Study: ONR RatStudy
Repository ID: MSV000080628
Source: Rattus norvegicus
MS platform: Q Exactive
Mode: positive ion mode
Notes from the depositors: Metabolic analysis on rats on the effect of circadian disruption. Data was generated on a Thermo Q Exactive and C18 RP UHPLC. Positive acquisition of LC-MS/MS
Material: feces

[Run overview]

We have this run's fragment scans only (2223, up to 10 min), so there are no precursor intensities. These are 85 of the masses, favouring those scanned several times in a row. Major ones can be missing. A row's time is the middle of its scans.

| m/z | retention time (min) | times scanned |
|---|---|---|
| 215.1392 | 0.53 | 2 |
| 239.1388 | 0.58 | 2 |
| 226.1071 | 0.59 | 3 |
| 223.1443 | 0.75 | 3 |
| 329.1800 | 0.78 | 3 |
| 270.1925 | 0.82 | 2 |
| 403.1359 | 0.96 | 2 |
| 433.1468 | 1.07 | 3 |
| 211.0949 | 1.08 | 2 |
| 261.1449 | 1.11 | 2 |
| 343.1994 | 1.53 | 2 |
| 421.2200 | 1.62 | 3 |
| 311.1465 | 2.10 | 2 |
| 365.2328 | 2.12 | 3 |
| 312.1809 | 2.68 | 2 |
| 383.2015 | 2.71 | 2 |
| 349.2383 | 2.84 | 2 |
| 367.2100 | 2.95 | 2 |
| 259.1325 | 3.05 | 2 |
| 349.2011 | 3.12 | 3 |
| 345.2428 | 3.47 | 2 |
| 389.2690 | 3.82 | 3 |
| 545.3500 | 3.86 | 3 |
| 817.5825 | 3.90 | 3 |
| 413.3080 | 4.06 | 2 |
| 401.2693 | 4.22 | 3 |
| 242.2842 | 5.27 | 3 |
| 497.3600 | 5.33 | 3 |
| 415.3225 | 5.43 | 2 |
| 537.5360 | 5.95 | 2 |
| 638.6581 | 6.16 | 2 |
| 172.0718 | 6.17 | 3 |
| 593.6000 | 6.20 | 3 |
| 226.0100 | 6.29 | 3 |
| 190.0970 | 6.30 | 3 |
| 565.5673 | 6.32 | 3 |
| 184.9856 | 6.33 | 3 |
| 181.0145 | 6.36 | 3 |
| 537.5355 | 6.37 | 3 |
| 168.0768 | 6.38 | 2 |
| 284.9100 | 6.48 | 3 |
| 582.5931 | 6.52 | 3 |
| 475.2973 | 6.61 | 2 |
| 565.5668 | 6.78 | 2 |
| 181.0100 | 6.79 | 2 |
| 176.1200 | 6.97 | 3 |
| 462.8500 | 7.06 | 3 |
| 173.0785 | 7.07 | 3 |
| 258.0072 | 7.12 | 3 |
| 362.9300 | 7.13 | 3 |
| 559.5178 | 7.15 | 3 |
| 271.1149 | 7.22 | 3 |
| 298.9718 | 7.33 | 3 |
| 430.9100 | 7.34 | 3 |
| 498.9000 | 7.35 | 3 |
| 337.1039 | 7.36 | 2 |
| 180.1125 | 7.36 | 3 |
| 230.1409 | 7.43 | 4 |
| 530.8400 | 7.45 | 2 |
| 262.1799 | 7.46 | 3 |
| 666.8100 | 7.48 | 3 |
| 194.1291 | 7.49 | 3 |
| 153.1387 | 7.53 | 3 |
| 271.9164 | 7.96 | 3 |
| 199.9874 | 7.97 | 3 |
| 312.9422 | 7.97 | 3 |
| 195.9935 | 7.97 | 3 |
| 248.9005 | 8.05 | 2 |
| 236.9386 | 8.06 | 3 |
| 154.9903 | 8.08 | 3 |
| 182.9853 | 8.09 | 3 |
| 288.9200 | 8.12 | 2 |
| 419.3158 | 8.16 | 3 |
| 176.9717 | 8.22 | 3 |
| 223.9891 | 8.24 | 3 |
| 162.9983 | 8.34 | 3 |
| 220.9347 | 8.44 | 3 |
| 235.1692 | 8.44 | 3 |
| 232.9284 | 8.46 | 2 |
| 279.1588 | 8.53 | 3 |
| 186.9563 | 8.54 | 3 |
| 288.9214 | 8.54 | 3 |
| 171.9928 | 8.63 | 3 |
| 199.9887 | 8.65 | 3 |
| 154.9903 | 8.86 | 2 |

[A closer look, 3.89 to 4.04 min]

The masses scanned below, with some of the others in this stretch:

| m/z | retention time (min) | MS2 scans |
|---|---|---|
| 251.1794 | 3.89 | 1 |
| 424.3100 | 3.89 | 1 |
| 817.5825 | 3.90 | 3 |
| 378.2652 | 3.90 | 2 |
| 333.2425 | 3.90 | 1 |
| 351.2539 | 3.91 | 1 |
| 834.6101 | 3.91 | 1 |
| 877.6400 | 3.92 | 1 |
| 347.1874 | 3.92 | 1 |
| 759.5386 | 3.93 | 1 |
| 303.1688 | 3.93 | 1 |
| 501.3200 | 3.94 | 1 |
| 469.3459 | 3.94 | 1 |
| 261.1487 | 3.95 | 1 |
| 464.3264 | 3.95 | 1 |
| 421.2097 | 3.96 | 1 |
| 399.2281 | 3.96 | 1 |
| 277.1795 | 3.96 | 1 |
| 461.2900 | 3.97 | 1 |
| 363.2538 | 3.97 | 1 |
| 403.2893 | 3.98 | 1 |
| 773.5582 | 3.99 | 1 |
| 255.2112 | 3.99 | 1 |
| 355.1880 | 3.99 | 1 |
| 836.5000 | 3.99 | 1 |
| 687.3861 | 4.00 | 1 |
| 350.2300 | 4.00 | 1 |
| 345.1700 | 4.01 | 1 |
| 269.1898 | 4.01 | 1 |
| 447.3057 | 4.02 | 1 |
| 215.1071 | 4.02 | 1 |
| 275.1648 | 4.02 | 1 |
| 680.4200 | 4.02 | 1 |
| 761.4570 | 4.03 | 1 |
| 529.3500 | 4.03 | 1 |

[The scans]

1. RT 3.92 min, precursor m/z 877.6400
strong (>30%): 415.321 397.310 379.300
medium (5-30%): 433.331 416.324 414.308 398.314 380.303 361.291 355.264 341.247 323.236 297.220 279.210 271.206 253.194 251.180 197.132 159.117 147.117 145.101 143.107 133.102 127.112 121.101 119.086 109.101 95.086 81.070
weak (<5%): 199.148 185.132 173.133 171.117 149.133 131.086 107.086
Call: By mass alone: 159.117 C12H15+, 147.117 C11H15+, 145.101 C11H13+, 133.102 C10H13+, 121.101 C9H13+, 119.086 C9H11+, 109.101 C8H13+, 95.086 C7H11+, 81.070 C6H9+.

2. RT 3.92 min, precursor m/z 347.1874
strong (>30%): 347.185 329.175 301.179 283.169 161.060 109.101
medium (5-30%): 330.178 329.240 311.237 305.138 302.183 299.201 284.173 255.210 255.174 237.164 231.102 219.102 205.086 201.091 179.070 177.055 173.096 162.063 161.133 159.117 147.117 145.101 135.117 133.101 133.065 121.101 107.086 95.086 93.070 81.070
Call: C20H27O5+; most likely C20H26O5 as [M+H]+. No structure assigned.
Peak assignments:
347.185 = C20H27O5+ (precursor)
329.175 = C20H25O4+ loss of H2O
305.138 = C17H21O5+ loss of C3H6
301.179 = C19H25O3+ loss of CH2O2
283.169 = C19H23O2+ loss of CH2O2 + H2O
255.174 = C18H23O+ loss of C2H4O4
237.164 = C18H21+ loss of C2H6O5
231.102 = C14H15O3+ loss of C6H12O2
219.102 = C13H15O3+ loss of C7H12O2
205.086 = C12H13O3+ loss of C8H14O2
201.091 = C13H13O2+ loss of C7H14O3
179.070 = C10H11O3+ loss of C10H16O2
177.055 = C10H9O3+ loss of C10H18O2
173.096 = C12H13O+ loss of C8H14O4
161.133 = C12H17+ loss of C8H10O5
161.060 = C10H9O2+ loss of C10H18O3
159.117 = C12H15+ loss of C8H12O5
147.117 = C11H15+
145.101 = C11H13+
135.117 = C10H15+
133.101 = C10H13+
133.065 = C9H9O+
121.101 = C9H13+
109.101 = C8H13+
107.086 = C8H11+
95.086 = C7H11+
93.070 = C7H9+
81.070 = C6H9+

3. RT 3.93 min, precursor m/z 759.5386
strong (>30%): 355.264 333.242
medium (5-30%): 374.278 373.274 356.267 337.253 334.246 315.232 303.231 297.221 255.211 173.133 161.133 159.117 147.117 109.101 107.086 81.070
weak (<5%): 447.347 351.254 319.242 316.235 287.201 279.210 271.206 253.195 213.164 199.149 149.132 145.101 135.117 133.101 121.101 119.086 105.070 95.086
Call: By mass alone: 173.133 C13H17+, 161.133 C12H17+, 159.117 C12H15+, 147.117 C11H15+, 109.101 C8H13+, 107.086 C8H11+, 81.070 C6H9+.

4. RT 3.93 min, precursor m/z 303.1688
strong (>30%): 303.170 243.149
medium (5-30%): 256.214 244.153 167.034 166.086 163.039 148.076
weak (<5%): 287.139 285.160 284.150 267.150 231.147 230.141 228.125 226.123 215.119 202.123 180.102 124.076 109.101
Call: Tentatively CCC1=C(C)C(=O)NC1=Cc1[nH]c(C)c(CCC(=O)O)c1C or a related isomer (C17H22N2O3, [M+H]+). Likely class: Tetrapyrroles and derivatives.
Chance of each structure for C17H22N2O3 [M+H]+:
CCC1=C(C)C(=O)NC1=Cc1[nH]c(C)c(CCC(=O)O)c1C, p=29%
CCC1=C(CC)C(=Cc2[nH]cc(CCC(=O)O)c2C)NC1=O, p=5%
CCC1=C(C)C(=O)NC1=Cc1cc(C)c(CCCC(=O)O)[nH]1, p=4%
none of these, p=62%
Peak assignments:
303.170 = C17H23N2O3+ (precursor)
285.160 = C17H21N2O2+ loss of H2O
243.149 = C15H19N2O+ loss of C2H4O2
166.086 = C9H12NO2+ loss of C8H11NO
163.039 = C9H7O3+ loss of C8H16N2
148.076 = C9H10NO+ loss of C8H13NO2
124.076 = C7H10NO+ loss of C10H13NO2

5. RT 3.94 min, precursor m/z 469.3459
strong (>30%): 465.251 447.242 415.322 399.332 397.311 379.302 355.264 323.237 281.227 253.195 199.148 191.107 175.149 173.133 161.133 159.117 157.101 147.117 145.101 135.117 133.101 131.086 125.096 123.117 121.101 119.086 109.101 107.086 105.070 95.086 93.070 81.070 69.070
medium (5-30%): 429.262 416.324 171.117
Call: Candidate ion formulas, none certain: C26H49N2O3S+ 0.52. Assuming C26H49N2O3S+: fragments: 415.322 C24H47O3S+, 399.332 C24H47O2S+, 355.264 C21H39O2S+, 323.237 C15H35N2O3S+, 253.195 C19H25+, 199.148 C15H19+, 191.107 C12H15O2+, 175.149 C13H19+, 173.133 C13H17+, 171.117 C13H15+, 161.133 C12H17+, 159.117 C12H15+, 157.101 C12H13+, 147.117 C11H15+, 145.101 C11H13+, 135.117 C10H15+, 133.101 C10H13+, 131.086 C10H11+, 125.096 C8H13O+, 123.117 C9H15+, 121.101 C9H13+, 119.086 C9H11+, 109.101 C8H13+, 107.086 C8H11+, 105.070 C8H9+, 95.086 C7H11+, 93.070 C7H9+, 81.070 C6H9+, 69.070 C5H9+.

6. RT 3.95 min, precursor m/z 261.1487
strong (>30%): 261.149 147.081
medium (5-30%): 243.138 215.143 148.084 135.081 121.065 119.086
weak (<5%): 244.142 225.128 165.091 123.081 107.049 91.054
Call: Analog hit: 5-Methylmellein | Cc1ccc(O)c2c1CC(C)OC2=O | [M+H]+ | delta +68.0626 | +C5H8. Formula C16H20O3, [M+H]+. Treat the relationship as a lead only.
Peak assignments:
261.149 = C16H21O3+ (precursor)
243.138 = C16H19O2+ loss of H2O
215.143 = C15H19O+ loss of CH2O2
165.091 = C10H13O2+ loss of C6H8O
147.081 = C10H11O+ loss of C6H10O2
123.081 = C8H11O+ loss of C8H10O2
119.086 = C9H11+ loss of C7H10O3
107.049 = C7H7O+ loss of C9H14O2
91.054 = C7H7+ loss of C9H14O3

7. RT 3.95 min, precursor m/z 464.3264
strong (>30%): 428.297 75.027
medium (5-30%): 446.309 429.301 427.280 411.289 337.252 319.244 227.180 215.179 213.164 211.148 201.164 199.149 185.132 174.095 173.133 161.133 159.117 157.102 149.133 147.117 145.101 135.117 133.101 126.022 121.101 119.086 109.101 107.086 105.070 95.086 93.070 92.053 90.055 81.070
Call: By mass alone: 173.133 C13H17+, 161.133 C12H17+, 159.117 C12H15+, 157.102 C12H13+, 149.133 C11H17+, 147.117 C11H15+, 145.101 C11H13+, 135.117 C10H15+, 133.101 C10H13+, 121.101 C9H13+, 119.086 C9H11+, 109.101 C8H13+, 107.086 C8H11+, 105.070 C8H9+, 95.086 C7H11+, 93.070 C7H9+, 90.055 C3H8NO2+, 81.070 C6H9+.

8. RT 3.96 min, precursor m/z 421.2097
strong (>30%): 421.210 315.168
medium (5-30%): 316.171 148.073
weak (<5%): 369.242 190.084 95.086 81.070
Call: C23H30N2NaO4+; most likely C23H30N2O4 as [M+Na]+. No structure assigned.
Peak assignments:
421.210 = C23H30N2NaO4+ (precursor)
315.168 = C16H24N2NaO3+ loss of C7H6O
190.084 = C9H13NNaO2+
148.073 = C7H11NNaO+

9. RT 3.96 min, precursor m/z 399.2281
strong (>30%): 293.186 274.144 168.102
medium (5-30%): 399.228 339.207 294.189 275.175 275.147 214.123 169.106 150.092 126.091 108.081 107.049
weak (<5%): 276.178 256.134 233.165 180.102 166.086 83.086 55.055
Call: Elutes with scan 8, and the two masses fit one molecule, C23H30N2O4, as [M+Na]+ there and [M+H]+ here. That would make the ion C23H31N2O4+.
Peak assignments:
399.228 = C23H31N2O4+ (precursor)
339.207 = C21H27N2O2+ loss of C2H4O2
293.186 = C16H25N2O3+ loss of C7H6O
275.175 = C16H23N2O2+ loss of C7H8O2
274.144 = C16H20NO3+ loss of C7H11NO
256.134 = C16H18NO2+ loss of C7H13NO2
214.123 = C14H16NO+ loss of C9H15NO3
180.102 = C10H14NO2+
168.102 = C9H14NO2+
150.092 = C9H12NO+
126.091 = C7H12NO+
108.081 = C7H10N+
107.049 = C7H7O+
83.086 = C6H11+

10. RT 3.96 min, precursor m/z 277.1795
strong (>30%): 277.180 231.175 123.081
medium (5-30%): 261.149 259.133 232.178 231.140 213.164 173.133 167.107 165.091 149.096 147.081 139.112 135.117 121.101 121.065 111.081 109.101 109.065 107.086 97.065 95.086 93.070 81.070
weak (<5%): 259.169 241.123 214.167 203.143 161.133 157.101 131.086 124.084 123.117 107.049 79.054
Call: The ion is C17H25O3+.
Peak assignments:
277.180 = C17H25O3+ (precursor)
261.149 = C16H21O3+ loss of CH4
259.169 = C17H23O2+ loss of H2O
231.175 = C16H23O+ loss of CH2O2
213.164 = C16H21+ loss of CH2O2 + H2O
203.143 = C14H19O+ loss of C3H6O2
173.133 = C13H17+ loss of C4H8O3
167.107 = C10H15O2+ loss of C7H10O
165.091 = C10H13O2+ loss of C7H12O
161.133 = C12H17+ loss of C5H8O3
157.101 = C12H13+ loss of C5H12O3
149.096 = C10H13O+ loss of C7H12O2
147.081 = C10H11O+ loss of C7H14O2
139.112 = C9H15O+ loss of C8H10O2
135.117 = C10H15+ loss of C7H10O3
131.086 = C10H11+ loss of C7H14O3
123.117 = C9H15+ loss of C8H10O3
123.081 = C8H11O+ loss of C9H14O2
121.101 = C9H13+ loss of C8H12O3
121.065 = C8H9O+ loss of C9H16O2
111.081 = C7H11O+ loss of C10H14O2
109.101 = C8H13+ loss of C9H12O3
109.065 = C7H9O+ loss of C10H16O2
107.086 = C8H11+ loss of C9H14O3
107.049 = C7H7O+ loss of C10H18O2
97.065 = C6H9O+ loss of C11H16O2
95.086 = C7H11+ loss of C10H14O3
93.070 = C7H9+ loss of C10H16O3
81.070 = C6H9+ loss of C11H16O3
79.054 = C6H7+ loss of C11H18O3

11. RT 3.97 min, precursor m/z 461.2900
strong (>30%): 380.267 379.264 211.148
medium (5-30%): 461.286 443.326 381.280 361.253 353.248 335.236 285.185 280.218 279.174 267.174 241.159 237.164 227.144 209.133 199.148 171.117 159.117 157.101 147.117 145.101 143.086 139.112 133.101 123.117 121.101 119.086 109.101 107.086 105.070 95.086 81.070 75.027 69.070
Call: The ion is C27H41O6+.
Peak assignments:
461.286 = C27H41O6+ (precursor)
381.280 = C26H37O2+ loss of CH4O4
379.264 = C26H35O2+
361.253 = C26H33O+
353.248 = C24H33O2+ loss of C3H8O4
335.236 = C24H31O+
285.185 = C19H25O2+ loss of C8H16O4
267.174 = C19H23O+ loss of C8H18O5
241.159 = C17H21O+
237.164 = C18H21+
227.144 = C16H19O+
211.148 = C16H19+
209.133 = C16H17+
199.148 = C15H19+
171.117 = C13H15+
159.117 = C12H15+
157.101 = C12H13+
147.117 = C11H15+
145.101 = C11H13+
143.086 = C11H11+
139.112 = C9H15O+
133.101 = C10H13+
123.117 = C9H15+
121.101 = C9H13+
119.086 = C9H11+
109.101 = C8H13+
107.086 = C8H11+
105.070 = C8H9+
95.086 = C7H11+
81.070 = C6H9+
69.070 = C5H9+

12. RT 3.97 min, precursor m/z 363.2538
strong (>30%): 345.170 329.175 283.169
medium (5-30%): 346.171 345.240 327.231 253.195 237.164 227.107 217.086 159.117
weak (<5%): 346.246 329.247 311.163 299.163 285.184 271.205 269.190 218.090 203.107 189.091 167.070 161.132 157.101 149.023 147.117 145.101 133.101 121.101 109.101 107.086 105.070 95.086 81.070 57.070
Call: C22H35O4+; most likely C22H34O4 as [M+H]+. No structure assigned. Much of the strong signal is not assigned to this ion.

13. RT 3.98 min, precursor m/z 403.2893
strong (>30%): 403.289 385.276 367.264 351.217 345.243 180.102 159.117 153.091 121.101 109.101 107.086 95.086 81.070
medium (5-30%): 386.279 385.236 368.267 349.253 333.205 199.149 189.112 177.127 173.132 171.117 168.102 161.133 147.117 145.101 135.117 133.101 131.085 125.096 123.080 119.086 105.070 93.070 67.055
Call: By mass alone: 173.132 C13H17+, 171.117 C13H15+, 161.133 C12H17+, 159.117 C12H15+, 147.117 C11H15+, 145.101 C11H13+, 135.117 C10H15+, 133.101 C10H13+, 131.085 C10H11+, 121.101 C9H13+, 119.086 C9H11+, 109.101 C8H13+, 107.086 C8H11+, 105.070 C8H9+, 95.086 C7H11+, 93.070 C7H9+, 81.070 C6H9+, 67.055 C5H7+.

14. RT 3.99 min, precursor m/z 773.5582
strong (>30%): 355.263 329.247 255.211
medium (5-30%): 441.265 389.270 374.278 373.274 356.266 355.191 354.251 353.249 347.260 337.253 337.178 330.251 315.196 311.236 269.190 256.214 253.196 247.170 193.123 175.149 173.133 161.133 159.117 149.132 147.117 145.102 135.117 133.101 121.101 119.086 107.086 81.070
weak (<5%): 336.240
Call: By mass alone: 173.133 C13H17+, 161.133 C12H17+, 159.117 C12H15+, 149.132 C11H17+, 147.117 C11H15+, 145.102 C11H13+, 135.117 C10H15+, 133.101 C10H13+, 121.101 C9H13+, 119.086 C9H11+, 107.086 C8H11+, 81.070 C6H9+.

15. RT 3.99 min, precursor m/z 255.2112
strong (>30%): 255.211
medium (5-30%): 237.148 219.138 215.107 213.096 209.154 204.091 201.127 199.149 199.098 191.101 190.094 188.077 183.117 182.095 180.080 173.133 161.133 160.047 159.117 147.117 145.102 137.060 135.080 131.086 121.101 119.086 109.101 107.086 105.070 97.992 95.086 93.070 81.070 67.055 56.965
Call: Best ion formula, uncertain: C19H27+.

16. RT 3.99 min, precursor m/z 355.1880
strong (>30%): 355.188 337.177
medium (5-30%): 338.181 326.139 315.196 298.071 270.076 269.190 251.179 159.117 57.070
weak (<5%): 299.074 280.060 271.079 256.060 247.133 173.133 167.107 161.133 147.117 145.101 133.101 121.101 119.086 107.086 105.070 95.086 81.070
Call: C20H28NaO4+; most likely C20H28O4 as [M+Na]+. No structure assigned.
Peak assignments:
355.188 = C20H28NaO4+ (precursor)
337.177 = C20H26NaO3+ loss of H2O
315.196 = C20H27O3+ loss of HNaO
269.190 = C19H25O+ loss of CH3NaO3
251.179 = C19H23+
159.117 = C12H15+ loss of C8H13NaO4
57.070 = C4H9+

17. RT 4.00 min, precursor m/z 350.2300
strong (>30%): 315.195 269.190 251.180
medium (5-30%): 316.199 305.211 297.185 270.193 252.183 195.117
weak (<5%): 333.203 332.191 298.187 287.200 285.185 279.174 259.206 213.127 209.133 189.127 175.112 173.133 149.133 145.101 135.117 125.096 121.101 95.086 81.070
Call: Comes out with scan 16, and the two masses fit one molecule, C20H28O4, as [M+Na]+ there and [M+NH4]+ here. Tentatively CC(C)(O)c1ccc2c(c1)C(O)CC1C(C)(C(=O)O)CCCC21C or a related isomer (C20H28O4, [M+NH4]+).
Chance of each structure for C20H28O4 [M+NH4]+:
CC(C)(O)c1ccc2c(c1)C(O)CC1C(C)(C(=O)O)CCCC21C, p=28%
CC(CO)c1ccc2c(c1)C(O)CC1C(C)(C(=O)O)CCCC21C, p=12%
1beta,7beta-Dihydroxydehydroabietic acid, CC(C)c1ccc2c(c1)C(O)CC1C(C)(C(=O)O)CCC(O)C21C, p=5%
CC(C)(O)c1ccc2c(c1)CCC1C(C)(C(=O)O)CCC(O)C21C, p=3%
CC(O)(CO)c1ccc2c(c1)CCC1C(C)(C(=O)O)CCCC21C, p=3%
none of these, p=49%
Peak assignments:
315.195 = C20H27O3+ loss of H2O + NH3
305.211 = C19H29O3+ loss of CH3NO
297.185 = C20H25O2+ loss of 2 H2O + NH3
287.200 = C19H27O2+ loss of CH5NO2
269.190 = C19H25O+
251.180 = C19H23+
175.112 = C12H15O+ loss of C8H17NO3

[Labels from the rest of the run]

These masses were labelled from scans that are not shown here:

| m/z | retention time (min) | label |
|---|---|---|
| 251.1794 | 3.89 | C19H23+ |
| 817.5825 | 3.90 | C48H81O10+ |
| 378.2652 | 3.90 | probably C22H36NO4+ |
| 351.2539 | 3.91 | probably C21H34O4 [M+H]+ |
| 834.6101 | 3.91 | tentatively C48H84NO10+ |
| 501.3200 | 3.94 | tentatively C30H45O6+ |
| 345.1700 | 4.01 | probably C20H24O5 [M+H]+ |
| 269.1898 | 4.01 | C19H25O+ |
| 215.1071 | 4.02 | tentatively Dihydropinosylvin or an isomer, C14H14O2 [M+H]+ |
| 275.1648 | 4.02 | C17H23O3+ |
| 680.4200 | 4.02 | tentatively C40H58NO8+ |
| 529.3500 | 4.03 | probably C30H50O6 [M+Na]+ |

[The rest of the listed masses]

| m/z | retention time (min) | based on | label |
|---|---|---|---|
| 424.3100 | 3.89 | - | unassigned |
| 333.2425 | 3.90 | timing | probably [M+H-H2O]+ of the molecule that gives 351.2539 (C21H34O4) |
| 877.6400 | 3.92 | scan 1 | unassigned |
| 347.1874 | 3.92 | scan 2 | probably C20H26O5 [M+H]+ |
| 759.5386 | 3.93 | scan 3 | unassigned |
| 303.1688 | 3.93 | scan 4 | tentatively CCC1=C(C)C(=O)NC1=Cc1[nH]c(C)c(CCC(=O)O)c1C or an isomer, C17H22N2O3 [M+H]+ |
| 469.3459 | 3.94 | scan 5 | unassigned |
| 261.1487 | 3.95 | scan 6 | probably C16H20O3 [M+H]+ |
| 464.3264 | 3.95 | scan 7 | unassigned |
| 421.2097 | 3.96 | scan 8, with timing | probably [M+Na]+ of the molecule that gives 399.2281 (C23H30N2O4) |
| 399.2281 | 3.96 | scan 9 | probably C23H30N2O4 [M+H]+ |
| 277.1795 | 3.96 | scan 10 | C17H25O3+ |
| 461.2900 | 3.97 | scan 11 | C27H41O6+ |
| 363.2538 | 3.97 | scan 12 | probably C22H34O4 [M+H]+ (the spectrum may be mixed) |
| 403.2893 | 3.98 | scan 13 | unassigned |
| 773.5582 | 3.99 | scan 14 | unassigned |
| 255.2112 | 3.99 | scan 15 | tentatively C19H27+ |
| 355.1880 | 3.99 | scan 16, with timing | probably [M+Na]+ of the molecule that gives 350.2300 (C20H28O4) |
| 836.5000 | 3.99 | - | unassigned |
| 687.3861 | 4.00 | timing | probably [2M+Na]+ of the molecule that gives 350.2300 (C20H28O4) |
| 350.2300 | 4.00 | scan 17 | tentatively CC(C)(O)c1ccc2c(c1)C(O)CC1C(C)(C(=O)O)CCCC21C or an isomer, C20H28O4 [M+NH4]+ |
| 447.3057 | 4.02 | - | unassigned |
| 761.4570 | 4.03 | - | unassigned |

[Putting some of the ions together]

- At 3.91 min, 2 masses probably come from one molecule, C21H34O4: 351.2539 [M+H]+ and 333.2425 [M+H-H2O]+.
- At 3.96 min, 2 masses probably come from one molecule, C23H30N2O4: 399.2281 [M+H]+ and 421.2097 [M+Na]+.
- At 4.00 min, 3 masses probably come from one molecule, tentatively CC(C)(O)c1ccc2c(c1)C(O)CC1C(C)(C(=O)O)CCCC21C or an isomer (C20H28O4): 350.2300 [M+NH4]+, 355.1880 [M+Na]+ and 687.3861 [2M+Na]+.